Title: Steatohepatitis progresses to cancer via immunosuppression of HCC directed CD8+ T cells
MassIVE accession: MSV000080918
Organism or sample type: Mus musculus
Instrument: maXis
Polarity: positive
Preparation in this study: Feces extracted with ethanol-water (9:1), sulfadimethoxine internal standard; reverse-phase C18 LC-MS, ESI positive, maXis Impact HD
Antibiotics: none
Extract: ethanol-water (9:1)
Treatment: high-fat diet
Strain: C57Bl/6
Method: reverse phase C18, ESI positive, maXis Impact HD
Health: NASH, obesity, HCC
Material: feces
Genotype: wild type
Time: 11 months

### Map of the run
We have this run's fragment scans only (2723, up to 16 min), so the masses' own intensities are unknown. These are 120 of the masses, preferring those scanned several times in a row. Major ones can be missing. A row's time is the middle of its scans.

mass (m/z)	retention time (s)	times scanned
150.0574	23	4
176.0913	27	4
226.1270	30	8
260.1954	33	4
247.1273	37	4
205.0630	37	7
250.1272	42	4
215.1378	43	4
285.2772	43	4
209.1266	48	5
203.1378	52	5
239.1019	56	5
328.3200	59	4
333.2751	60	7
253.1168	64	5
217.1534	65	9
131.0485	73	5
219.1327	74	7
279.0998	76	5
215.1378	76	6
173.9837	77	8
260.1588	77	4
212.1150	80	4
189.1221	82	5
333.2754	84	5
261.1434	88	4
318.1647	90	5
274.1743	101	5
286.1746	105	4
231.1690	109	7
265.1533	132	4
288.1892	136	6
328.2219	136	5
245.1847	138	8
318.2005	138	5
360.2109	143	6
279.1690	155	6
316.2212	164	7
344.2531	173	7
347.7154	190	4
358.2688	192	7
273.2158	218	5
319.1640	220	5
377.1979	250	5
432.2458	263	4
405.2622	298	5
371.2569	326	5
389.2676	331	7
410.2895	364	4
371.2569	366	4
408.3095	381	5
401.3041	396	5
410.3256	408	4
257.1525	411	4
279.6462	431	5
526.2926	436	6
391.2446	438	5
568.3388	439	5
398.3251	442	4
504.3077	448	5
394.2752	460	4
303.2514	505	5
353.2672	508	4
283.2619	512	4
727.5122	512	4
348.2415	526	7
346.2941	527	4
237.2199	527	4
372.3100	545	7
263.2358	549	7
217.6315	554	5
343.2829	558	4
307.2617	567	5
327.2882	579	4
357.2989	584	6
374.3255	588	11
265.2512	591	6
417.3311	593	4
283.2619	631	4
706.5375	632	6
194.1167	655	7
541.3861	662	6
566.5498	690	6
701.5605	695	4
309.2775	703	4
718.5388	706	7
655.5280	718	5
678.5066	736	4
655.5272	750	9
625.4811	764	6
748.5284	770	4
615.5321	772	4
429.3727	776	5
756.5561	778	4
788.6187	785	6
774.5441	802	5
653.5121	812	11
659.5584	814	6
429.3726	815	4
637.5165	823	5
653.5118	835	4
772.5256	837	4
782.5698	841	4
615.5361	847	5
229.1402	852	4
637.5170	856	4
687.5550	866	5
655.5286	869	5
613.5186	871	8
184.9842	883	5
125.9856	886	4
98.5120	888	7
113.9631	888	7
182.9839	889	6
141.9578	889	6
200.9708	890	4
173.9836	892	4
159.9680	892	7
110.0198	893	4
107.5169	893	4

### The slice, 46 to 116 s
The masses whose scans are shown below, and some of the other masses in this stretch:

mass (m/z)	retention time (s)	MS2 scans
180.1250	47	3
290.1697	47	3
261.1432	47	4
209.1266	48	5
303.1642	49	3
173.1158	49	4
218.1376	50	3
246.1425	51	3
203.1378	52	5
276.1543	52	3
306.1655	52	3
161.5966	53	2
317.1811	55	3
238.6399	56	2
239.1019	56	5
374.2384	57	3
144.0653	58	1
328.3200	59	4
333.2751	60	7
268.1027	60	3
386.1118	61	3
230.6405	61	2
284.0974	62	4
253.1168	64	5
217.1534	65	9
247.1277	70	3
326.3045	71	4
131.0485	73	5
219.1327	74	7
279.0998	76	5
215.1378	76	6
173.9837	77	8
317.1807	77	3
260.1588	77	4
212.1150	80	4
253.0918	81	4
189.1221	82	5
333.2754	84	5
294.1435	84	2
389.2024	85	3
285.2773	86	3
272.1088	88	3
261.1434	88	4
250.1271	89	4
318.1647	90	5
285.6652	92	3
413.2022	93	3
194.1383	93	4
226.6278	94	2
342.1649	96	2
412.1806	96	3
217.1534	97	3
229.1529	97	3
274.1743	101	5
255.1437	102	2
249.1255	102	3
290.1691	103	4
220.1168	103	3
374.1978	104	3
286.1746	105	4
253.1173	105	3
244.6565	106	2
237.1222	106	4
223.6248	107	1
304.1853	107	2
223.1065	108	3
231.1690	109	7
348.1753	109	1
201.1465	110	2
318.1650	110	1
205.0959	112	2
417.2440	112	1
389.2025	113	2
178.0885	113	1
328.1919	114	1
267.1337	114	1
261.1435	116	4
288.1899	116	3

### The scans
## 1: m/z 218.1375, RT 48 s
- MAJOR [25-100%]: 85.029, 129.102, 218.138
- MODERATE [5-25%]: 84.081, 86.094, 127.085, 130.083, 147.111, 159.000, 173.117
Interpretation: Ion formula probably C10H20NO4+.

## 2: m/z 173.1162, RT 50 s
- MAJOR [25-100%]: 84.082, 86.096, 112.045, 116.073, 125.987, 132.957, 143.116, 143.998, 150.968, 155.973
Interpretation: Formula: undetermined. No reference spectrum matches.

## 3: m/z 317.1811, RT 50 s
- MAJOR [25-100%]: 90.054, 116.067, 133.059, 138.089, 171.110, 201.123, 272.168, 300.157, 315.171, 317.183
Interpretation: Low-mass fragments fit 90.054 C3H8NO2+. Formula: undetermined. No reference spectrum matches.

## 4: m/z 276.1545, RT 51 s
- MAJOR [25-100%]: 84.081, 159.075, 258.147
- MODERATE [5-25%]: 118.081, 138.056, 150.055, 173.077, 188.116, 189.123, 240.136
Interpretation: Low-mass fragments fit 84.081 C5H10N+. Formula: undetermined. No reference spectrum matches.

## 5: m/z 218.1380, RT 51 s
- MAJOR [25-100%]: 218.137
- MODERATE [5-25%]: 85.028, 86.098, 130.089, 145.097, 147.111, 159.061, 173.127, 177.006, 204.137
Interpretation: Ion formula probably C10H20NO4+.

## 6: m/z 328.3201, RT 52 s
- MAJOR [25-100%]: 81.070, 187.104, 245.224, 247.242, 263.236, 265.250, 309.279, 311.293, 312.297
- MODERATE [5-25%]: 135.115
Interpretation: C20H42NO2+; most likely C20H38O2 as [M+NH4]+. No structure assigned. Some main peaks are unassigned, so the spectrum may be mixed.

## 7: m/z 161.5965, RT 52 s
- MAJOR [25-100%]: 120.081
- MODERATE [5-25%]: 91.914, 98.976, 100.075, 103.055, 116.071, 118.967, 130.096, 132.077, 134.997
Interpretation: Formula: undetermined. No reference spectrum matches.

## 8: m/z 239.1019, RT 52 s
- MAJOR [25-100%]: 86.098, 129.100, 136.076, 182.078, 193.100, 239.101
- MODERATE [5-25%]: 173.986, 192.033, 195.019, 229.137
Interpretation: Tentatively Gly-Tyr, NCC(=O)NC(Cc1ccc(O)cc1)C(=O)O or a related isomer (C11H14N2O4, [M+H]+).

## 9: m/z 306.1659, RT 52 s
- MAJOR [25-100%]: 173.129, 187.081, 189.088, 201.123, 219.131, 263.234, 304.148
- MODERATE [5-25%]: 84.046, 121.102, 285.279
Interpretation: Low-mass fragments fit 121.102 C9H13+. Formula: undetermined. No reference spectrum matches.

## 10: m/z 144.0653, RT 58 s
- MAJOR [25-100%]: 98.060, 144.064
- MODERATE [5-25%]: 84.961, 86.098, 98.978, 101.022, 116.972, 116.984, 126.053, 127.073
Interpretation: C6H10NO3+; most likely C6H9NO3 as [M+H]+. No structure assigned.

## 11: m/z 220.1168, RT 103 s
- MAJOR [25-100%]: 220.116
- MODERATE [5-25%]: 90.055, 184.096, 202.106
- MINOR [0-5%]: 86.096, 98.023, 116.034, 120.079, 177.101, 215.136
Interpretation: [M+H]+ of C9H17NO5, probably pantothenic acid, CC(C)(CO)C(O)C(=O)NCCC(=O)O. Class: Organooxygen compounds.
Assigned peaks:
  86.096 = C5H12N+
  90.055 = C3H8NO2+
  98.023 = C4H4NO2+
  116.034 = C4H6NO3+ (piece *C(=O)NCCC(=O)O)
  120.079 = C8H10N+
  184.096 = C9H14NO3+
  202.106 = C9H16NO4+
  220.116 = C9H18NO5+ precursor
Structure candidates for C9H17NO5 [M+H]+, most likely first:
  pantothenic acid, CC(C)(CO)C(O)C(=O)NCCC(=O)O 89%
  something else 11%

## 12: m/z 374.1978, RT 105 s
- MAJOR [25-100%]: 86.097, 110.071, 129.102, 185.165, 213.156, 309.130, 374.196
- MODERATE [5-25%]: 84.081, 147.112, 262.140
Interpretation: Low-mass fragments fit 86.097 C5H12N+, 84.081 C5H10N+. Formula: undetermined. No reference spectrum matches.

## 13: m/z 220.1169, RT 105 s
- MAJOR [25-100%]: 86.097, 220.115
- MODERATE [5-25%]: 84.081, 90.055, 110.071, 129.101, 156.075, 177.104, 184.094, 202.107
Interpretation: Ion formula probably C9H18NO5+.

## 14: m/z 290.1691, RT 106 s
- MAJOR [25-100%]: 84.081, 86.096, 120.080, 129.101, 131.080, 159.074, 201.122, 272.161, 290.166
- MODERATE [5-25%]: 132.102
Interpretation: Ranked ion formulas (unconfirmed): C12H24N3O5+ 0.55. If right, neutral C12H23N3O5, [M+H]+. Assuming C12H24N3O5+: fragment formulas: 272.161 C12H22N3O4+, 201.122 C9H17N2O3+, 159.074 C6H11N2O3+, 132.102 C6H14NO2+, 131.080 C5H11N2O2+, 129.101 C6H13N2O+, 120.080 C8H10N+, 86.096 C5H12N+, 84.081 C5H10N+. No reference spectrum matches.

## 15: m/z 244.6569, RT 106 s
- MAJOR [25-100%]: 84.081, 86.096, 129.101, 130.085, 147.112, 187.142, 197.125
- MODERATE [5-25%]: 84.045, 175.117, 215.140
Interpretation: Formula: undetermined. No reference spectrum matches.

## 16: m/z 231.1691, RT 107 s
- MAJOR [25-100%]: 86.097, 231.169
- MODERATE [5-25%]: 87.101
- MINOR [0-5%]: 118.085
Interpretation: Tentatively H-Ile-Val-OH, CCC(C)C(N)C(=O)NC(C(=O)O)C(C)C or a related isomer (C11H22N2O3, [M+H]+). Class: Carboxylic acids and derivatives.
Assigned peaks:
  86.097 = C5H12N+
  118.085 = C5H12NO2+
  231.169 = C11H23N2O3+ precursor

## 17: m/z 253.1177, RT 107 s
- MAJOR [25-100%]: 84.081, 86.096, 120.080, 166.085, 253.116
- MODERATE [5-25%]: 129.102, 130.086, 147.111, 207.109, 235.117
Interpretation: [M+H]+ of C12H16N2O4; probably Ser-phe, NC(CO)C(=O)NC(Cc1ccccc1)C(=O)O or a near isomer. Class: Carboxylic acids and derivatives.
Assigned peaks:
  84.081 = C5H10N+
  86.096 = C5H12N+
  120.080 = C8H10N+
  129.102 = C6H13N2O+
  130.086 = C6H12NO2+
  166.085 = C9H12NO2+
  253.116 = C12H17N2O4+ precursor

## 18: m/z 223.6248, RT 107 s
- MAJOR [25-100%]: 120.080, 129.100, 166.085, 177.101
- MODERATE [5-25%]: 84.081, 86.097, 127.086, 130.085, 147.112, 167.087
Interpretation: Formula: undetermined. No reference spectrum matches.

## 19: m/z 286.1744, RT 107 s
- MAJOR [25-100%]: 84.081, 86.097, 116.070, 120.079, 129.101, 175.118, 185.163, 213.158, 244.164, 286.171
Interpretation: Precursor loses C2H2O to 244.164. Low-mass fragments fit 116.070 C5H10NO2+, 86.097 C5H12N+, 84.081 C5H10N+. Ranked ion formulas (unconfirmed): C13H24N3O4+ 0.23. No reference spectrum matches.

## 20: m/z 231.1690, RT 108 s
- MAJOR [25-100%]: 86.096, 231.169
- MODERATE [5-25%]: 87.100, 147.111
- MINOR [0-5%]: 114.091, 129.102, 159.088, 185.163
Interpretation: C11H23N2O3+; most likely C11H22N2O3 as [M+H]+. No structure assigned. Class: Carboxylic acids and derivatives.
Assigned peaks:
  86.096 = C5H12N+
  114.091 = C6H12NO+
  129.102 = C6H13N2O+
  147.111 = C6H15N2O2+
  185.163 = C10H21N2O+
  231.169 = C11H23N2O3+ precursor
Structure candidates for C11H22N2O3 [M+H]+, most likely first:
  CCCCNCC(=O)NC(C(=O)O)C(C)C 6%
  Leucylvaline, CC(C)CC(N)C(=O)NC(C(=O)O)C(C)C 4%
  something else 90%

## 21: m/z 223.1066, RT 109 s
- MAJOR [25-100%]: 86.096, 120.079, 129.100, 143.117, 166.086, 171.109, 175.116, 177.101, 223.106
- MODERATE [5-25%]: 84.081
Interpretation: Glycyl-phenylalanine, NCC(=O)NC(Cc1ccccc1)C(=O)O or a close isomer (C11H14N2O3, [M+H]+). Class: Carboxylic acids and derivatives.
Assigned peaks:
  84.081 = C5H10N+
  86.096 = C5H12N+
  120.079 = C8H10N+
  166.086 = C9H12NO2+
  177.101 = C10H13N2O+
  223.106 = C11H15N2O3+ precursor

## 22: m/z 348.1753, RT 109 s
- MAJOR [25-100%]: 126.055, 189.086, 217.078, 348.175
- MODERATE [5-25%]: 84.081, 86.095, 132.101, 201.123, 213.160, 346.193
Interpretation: C14H26N3O7+; most likely C14H25N3O7 as [M+H]+. No structure assigned.
Assigned peaks:
  84.081 = C5H10N+
  86.095 = C5H12N+
  126.055 = C6H8NO2+
  132.101 = C6H14NO2+
  189.086 = C7H13N2O4+
  201.123 = C9H17N2O3+
  213.160 = C11H21N2O2+
  348.175 = C14H26N3O7+ precursor

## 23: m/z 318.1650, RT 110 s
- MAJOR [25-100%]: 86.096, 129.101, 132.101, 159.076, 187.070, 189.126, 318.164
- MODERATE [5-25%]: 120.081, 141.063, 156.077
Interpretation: Ion formula probably C13H24N3O6+.
Assigned peaks:
  86.096 = C5H12N+
  120.081 = C8H10N+
  129.101 = C6H13N2O+
  132.101 = C6H14NO2+
  159.076 = C6H11N2O3+
  187.070 = C7H11N2O4+
  318.164 = C13H24N3O6+ precursor
Structure candidates for C13H23N3O6 [M+H]+, most likely first:
  Asp-Ala-Leu, CC(C)CC(NC(=O)C(C)NC(=O)C(N)CC(=O)O)C(=O)O 20%
  Ala-Asp-Leu, CC(C)CC(NC(=O)C(CC(=O)O)NC(=O)C(C)N)C(=O)O 6%
  Asp-Ala-Ile, CCC(C)C(NC(=O)C(C)NC(=O)C(N)CC(=O)O)C(=O)O 5%
  Ala-Asp-Ile, CCC(C)C(NC(=O)C(CC(=O)O)NC(=O)C(C)N)C(=O)O 5%
  Gly-Glu-Ile, CCC(C)C(NC(=O)C(CCC(=O)O)NC(=O)CN)C(=O)O 3%
  something else 61%

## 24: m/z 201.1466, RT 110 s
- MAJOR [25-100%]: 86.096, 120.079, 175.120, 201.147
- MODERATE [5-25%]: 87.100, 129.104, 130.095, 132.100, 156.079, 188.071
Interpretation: Formula: undetermined. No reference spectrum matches.

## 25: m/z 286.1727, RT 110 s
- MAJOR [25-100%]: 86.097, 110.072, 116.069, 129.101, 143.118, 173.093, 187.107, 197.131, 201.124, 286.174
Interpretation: C13H24N3O4+; most likely C13H23N3O4 as [M+H]+. No structure assigned. A better scan would help confirm this.
Assigned peaks:
  86.097 = C5H12N+
  116.069 = C5H10NO2+
  129.101 = C6H13N2O+
  143.118 = C7H15N2O+
  187.107 = C8H15N2O3+
  286.174 = C13H24N3O4+ precursor

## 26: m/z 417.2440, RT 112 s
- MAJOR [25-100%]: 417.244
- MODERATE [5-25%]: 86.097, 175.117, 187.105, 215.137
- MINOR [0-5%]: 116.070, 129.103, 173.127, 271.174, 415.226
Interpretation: C17H33N6O6+; most likely C17H32N6O6 as [M+H]+. No structure assigned. Class: Polypeptides.
Assigned peaks:
  86.097 = C5H12N+
  116.070 = C5H10NO2+
  129.103 = C6H13N2O+
  173.127 = C8H17N2O2+
  175.117 = C6H15N4O2+
  215.137 = C10H19N2O3+
  271.174 = C12H23N4O3+
  417.244 = C17H33N6O6+ precursor
Structure candidates for C17H32N6O6 [M+H]+, most likely first:
  glutamylleucylarginine, CC(C)CC(NC(=O)C(N)CCC(=O)O)C(=O)NC(CCCN=C(N)N)C(=O)O 8%
  CC(C)CC(NC(=O)CCC(N)C(=O)O)C(=O)NC(CCCN=C(N)N)C(=O)O 4%
  CC(=O)OCC(N)C(=O)NC(CC(C)C)C(=O)NC(CCCN=C(N)N)C(=O)O (in silico) 3%
  something else 85%

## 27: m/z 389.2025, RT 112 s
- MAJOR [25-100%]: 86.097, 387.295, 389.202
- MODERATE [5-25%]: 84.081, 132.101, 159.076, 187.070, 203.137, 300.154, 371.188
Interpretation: C16H29N4O7+; most likely C16H28N4O7 as [M+H]+. No structure assigned.
Assigned peaks:
  84.081 = C5H10N+
  86.097 = C5H12N+
  132.101 = C6H14NO2+
  159.076 = C6H11N2O3+
  187.070 = C7H11N2O4+
  203.137 = C9H19N2O3+
  300.154 = C13H22N3O5+
  371.188 = C16H27N4O6+
  389.202 = C16H29N4O7+ precursor

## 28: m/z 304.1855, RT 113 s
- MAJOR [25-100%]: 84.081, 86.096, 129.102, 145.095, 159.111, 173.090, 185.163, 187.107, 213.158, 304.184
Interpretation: C13H26N3O5+; most likely C13H25N3O5 as [M+H]+. No structure assigned.
Assigned peaks:
  84.081 = C5H10N+
  86.096 = C5H12N+
  129.102 = C6H13N2O+
  145.095 = C6H13N2O2+
  159.111 = C7H15N2O2+
  173.090 = C7H13N2O3+
  185.163 = C10H21N2O+
  187.107 = C8H15N2O3+
  213.158 = C11H21N2O2+
  304.184 = C13H26N3O5+ precursor

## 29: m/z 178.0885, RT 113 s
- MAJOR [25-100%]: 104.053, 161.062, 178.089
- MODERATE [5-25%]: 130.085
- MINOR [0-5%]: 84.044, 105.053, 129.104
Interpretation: [M+H]+ of C7H15NO2S; best candidate, uncertain: Methionine ethyl ester, CCOC(=O)C(N)CCSC. Class: Carboxylic acids and derivatives.
Assigned peaks:
  84.044 = C4H6NO+
  104.053 = C4H10NS+
  130.085 = C6H12NO2+
  161.062 = C7H13O2S+
  178.089 = C7H16NO2S+ precursor
Structure candidates for C7H15NO2S [M+H]+, most likely first:
  Methionine ethyl ester, CCOC(=O)C(N)CCSC 69%
  something else 31%

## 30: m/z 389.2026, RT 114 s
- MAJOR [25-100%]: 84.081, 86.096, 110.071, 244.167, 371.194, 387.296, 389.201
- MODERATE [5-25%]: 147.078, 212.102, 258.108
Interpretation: C16H29N4O7+; most likely C16H28N4O7 as [M+H]+. No structure assigned.
Assigned peaks:
  84.081 = C5H10N+
  86.096 = C5H12N+
  110.071 = C5H8N3+
  212.102 = C9H14N3O3+
  258.108 = C10H16N3O5+
  389.201 = C16H29N4O7+ precursor

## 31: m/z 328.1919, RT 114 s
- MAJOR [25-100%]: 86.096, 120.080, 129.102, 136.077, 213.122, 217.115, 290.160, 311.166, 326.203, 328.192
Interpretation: Precursor loses NH3 to 311.166. Low-mass fragments fit 120.080 C8H10N+, 86.096 C5H12N+. Formula: undetermined. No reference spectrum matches.

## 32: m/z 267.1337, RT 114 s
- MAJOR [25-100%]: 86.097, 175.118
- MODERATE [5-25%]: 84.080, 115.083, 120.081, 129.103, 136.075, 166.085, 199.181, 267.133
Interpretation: Tentatively H-Thr-Phe-OH, CC(O)C(N)C(=O)NC(Cc1ccccc1)C(=O)O or a related isomer (C13H18N2O4, [M+H]+). Class: Carboxylic acids and derivatives. A better scan would help confirm this.
Assigned peaks:
  84.080 = C5H10N+
  86.097 = C5H12N+
  120.081 = C8H10N+
  129.103 = C6H13N2O+
  136.075 = C8H10NO+
  166.085 = C9H12NO2+
  267.133 = C13H19N2O4+ precursor
Structure candidates for C13H18N2O4 [M+H]+, most likely first:
  H-Thr-Phe-OH, CC(O)C(N)C(=O)NC(Cc1ccccc1)C(=O)O 32%
  COCC(N)C(=O)NC(Cc1ccccc1)C(=O)O 3%
  something else 65%

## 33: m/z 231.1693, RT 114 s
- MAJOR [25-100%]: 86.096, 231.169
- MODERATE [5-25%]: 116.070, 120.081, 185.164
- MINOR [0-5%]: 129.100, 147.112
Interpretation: C11H23N2O3+; most likely C11H22N2O3 as [M+H]+. No structure assigned. Class: Carboxylic acids and derivatives.
Assigned peaks:
  86.096 = C5H12N+
  116.070 = C5H10NO2+
  120.081 = C8H10N+
  147.112 = C6H15N2O2+
  185.164 = C10H21N2O+
  231.169 = C11H23N2O3+ precursor

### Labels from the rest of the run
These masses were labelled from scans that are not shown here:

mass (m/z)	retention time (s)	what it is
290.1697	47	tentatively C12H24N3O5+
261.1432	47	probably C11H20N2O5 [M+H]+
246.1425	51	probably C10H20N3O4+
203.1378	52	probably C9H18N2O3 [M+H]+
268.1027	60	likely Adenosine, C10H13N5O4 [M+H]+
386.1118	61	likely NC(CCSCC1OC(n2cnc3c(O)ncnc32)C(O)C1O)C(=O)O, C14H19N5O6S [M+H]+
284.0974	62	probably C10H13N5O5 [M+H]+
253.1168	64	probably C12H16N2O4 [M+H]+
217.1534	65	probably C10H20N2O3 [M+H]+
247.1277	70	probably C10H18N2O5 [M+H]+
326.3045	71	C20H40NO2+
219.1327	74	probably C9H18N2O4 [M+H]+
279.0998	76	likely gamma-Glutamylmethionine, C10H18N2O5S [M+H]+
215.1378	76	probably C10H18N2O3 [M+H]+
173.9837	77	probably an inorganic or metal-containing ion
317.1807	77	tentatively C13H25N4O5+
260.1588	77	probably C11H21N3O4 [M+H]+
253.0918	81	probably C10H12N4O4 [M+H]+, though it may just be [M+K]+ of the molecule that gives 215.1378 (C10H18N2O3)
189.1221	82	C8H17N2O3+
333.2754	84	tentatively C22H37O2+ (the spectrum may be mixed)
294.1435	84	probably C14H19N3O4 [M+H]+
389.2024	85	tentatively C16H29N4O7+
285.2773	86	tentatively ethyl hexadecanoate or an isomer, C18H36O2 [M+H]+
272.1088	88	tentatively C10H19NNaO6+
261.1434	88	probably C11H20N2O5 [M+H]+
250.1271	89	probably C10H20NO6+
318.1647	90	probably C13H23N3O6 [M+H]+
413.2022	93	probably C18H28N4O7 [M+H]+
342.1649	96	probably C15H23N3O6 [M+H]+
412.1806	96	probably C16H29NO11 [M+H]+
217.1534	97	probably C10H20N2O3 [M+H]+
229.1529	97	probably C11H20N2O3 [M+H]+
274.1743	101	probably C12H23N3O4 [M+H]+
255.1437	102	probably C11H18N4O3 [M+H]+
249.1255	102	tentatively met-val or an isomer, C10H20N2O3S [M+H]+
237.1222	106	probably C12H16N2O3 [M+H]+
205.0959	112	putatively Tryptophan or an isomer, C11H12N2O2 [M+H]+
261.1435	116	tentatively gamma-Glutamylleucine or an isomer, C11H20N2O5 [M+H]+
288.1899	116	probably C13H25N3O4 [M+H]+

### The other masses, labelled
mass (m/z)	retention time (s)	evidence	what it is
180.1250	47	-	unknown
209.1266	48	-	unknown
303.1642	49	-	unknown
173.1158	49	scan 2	unknown
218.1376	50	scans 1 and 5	tentatively C10H20NO4+
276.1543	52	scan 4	unknown
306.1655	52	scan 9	unknown
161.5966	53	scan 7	unknown
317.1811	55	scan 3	unknown
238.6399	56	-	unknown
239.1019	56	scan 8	tentatively Gly-Tyr or an isomer, C11H14N2O4 [M+H]+
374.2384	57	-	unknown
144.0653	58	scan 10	probably C6H9NO3 [M+H]+
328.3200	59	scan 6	probably C20H38O2 [M+NH4]+ (the spectrum may be mixed)
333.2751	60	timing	probably [M+Na]+ of the molecule that gives 328.3200 (C20H38O2)
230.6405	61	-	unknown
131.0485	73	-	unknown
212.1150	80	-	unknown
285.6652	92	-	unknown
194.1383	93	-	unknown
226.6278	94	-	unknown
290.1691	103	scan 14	unknown
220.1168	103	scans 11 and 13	likely pantothenic acid, C9H17NO5 [M+H]+
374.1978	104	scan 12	unknown
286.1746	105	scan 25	probably C13H23N3O4 [M+H]+
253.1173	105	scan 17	likely Ser-phe or an isomer, C12H16N2O4 [M+H]+
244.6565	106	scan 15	unknown
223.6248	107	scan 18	unknown
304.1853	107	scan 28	probably C13H25N3O5 [M+H]+
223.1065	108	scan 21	Glycyl-phenylalanine or an isomer, C11H14N2O3 [M+H]+
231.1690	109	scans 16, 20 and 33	tentatively H-Ile-Val-OH or an isomer, C11H22N2O3 [M+H]+
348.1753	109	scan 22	probably C14H25N3O7 [M+H]+
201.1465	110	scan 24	unknown
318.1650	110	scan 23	tentatively C13H24N3O6+
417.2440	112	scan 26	probably C17H32N6O6 [M+H]+
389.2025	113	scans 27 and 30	probably C16H28N4O7 [M+H]+
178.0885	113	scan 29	tentatively Methionine ethyl ester, C7H15NO2S [M+H]+
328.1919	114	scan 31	unknown
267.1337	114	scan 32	tentatively H-Thr-Phe-OH or an isomer, C13H18N2O4 [M+H]+

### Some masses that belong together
- At 59 s, 2 masses probably come from one molecule, C20H38O2: 328.3200 [M+NH4]+ and 333.2751 [M+Na]+.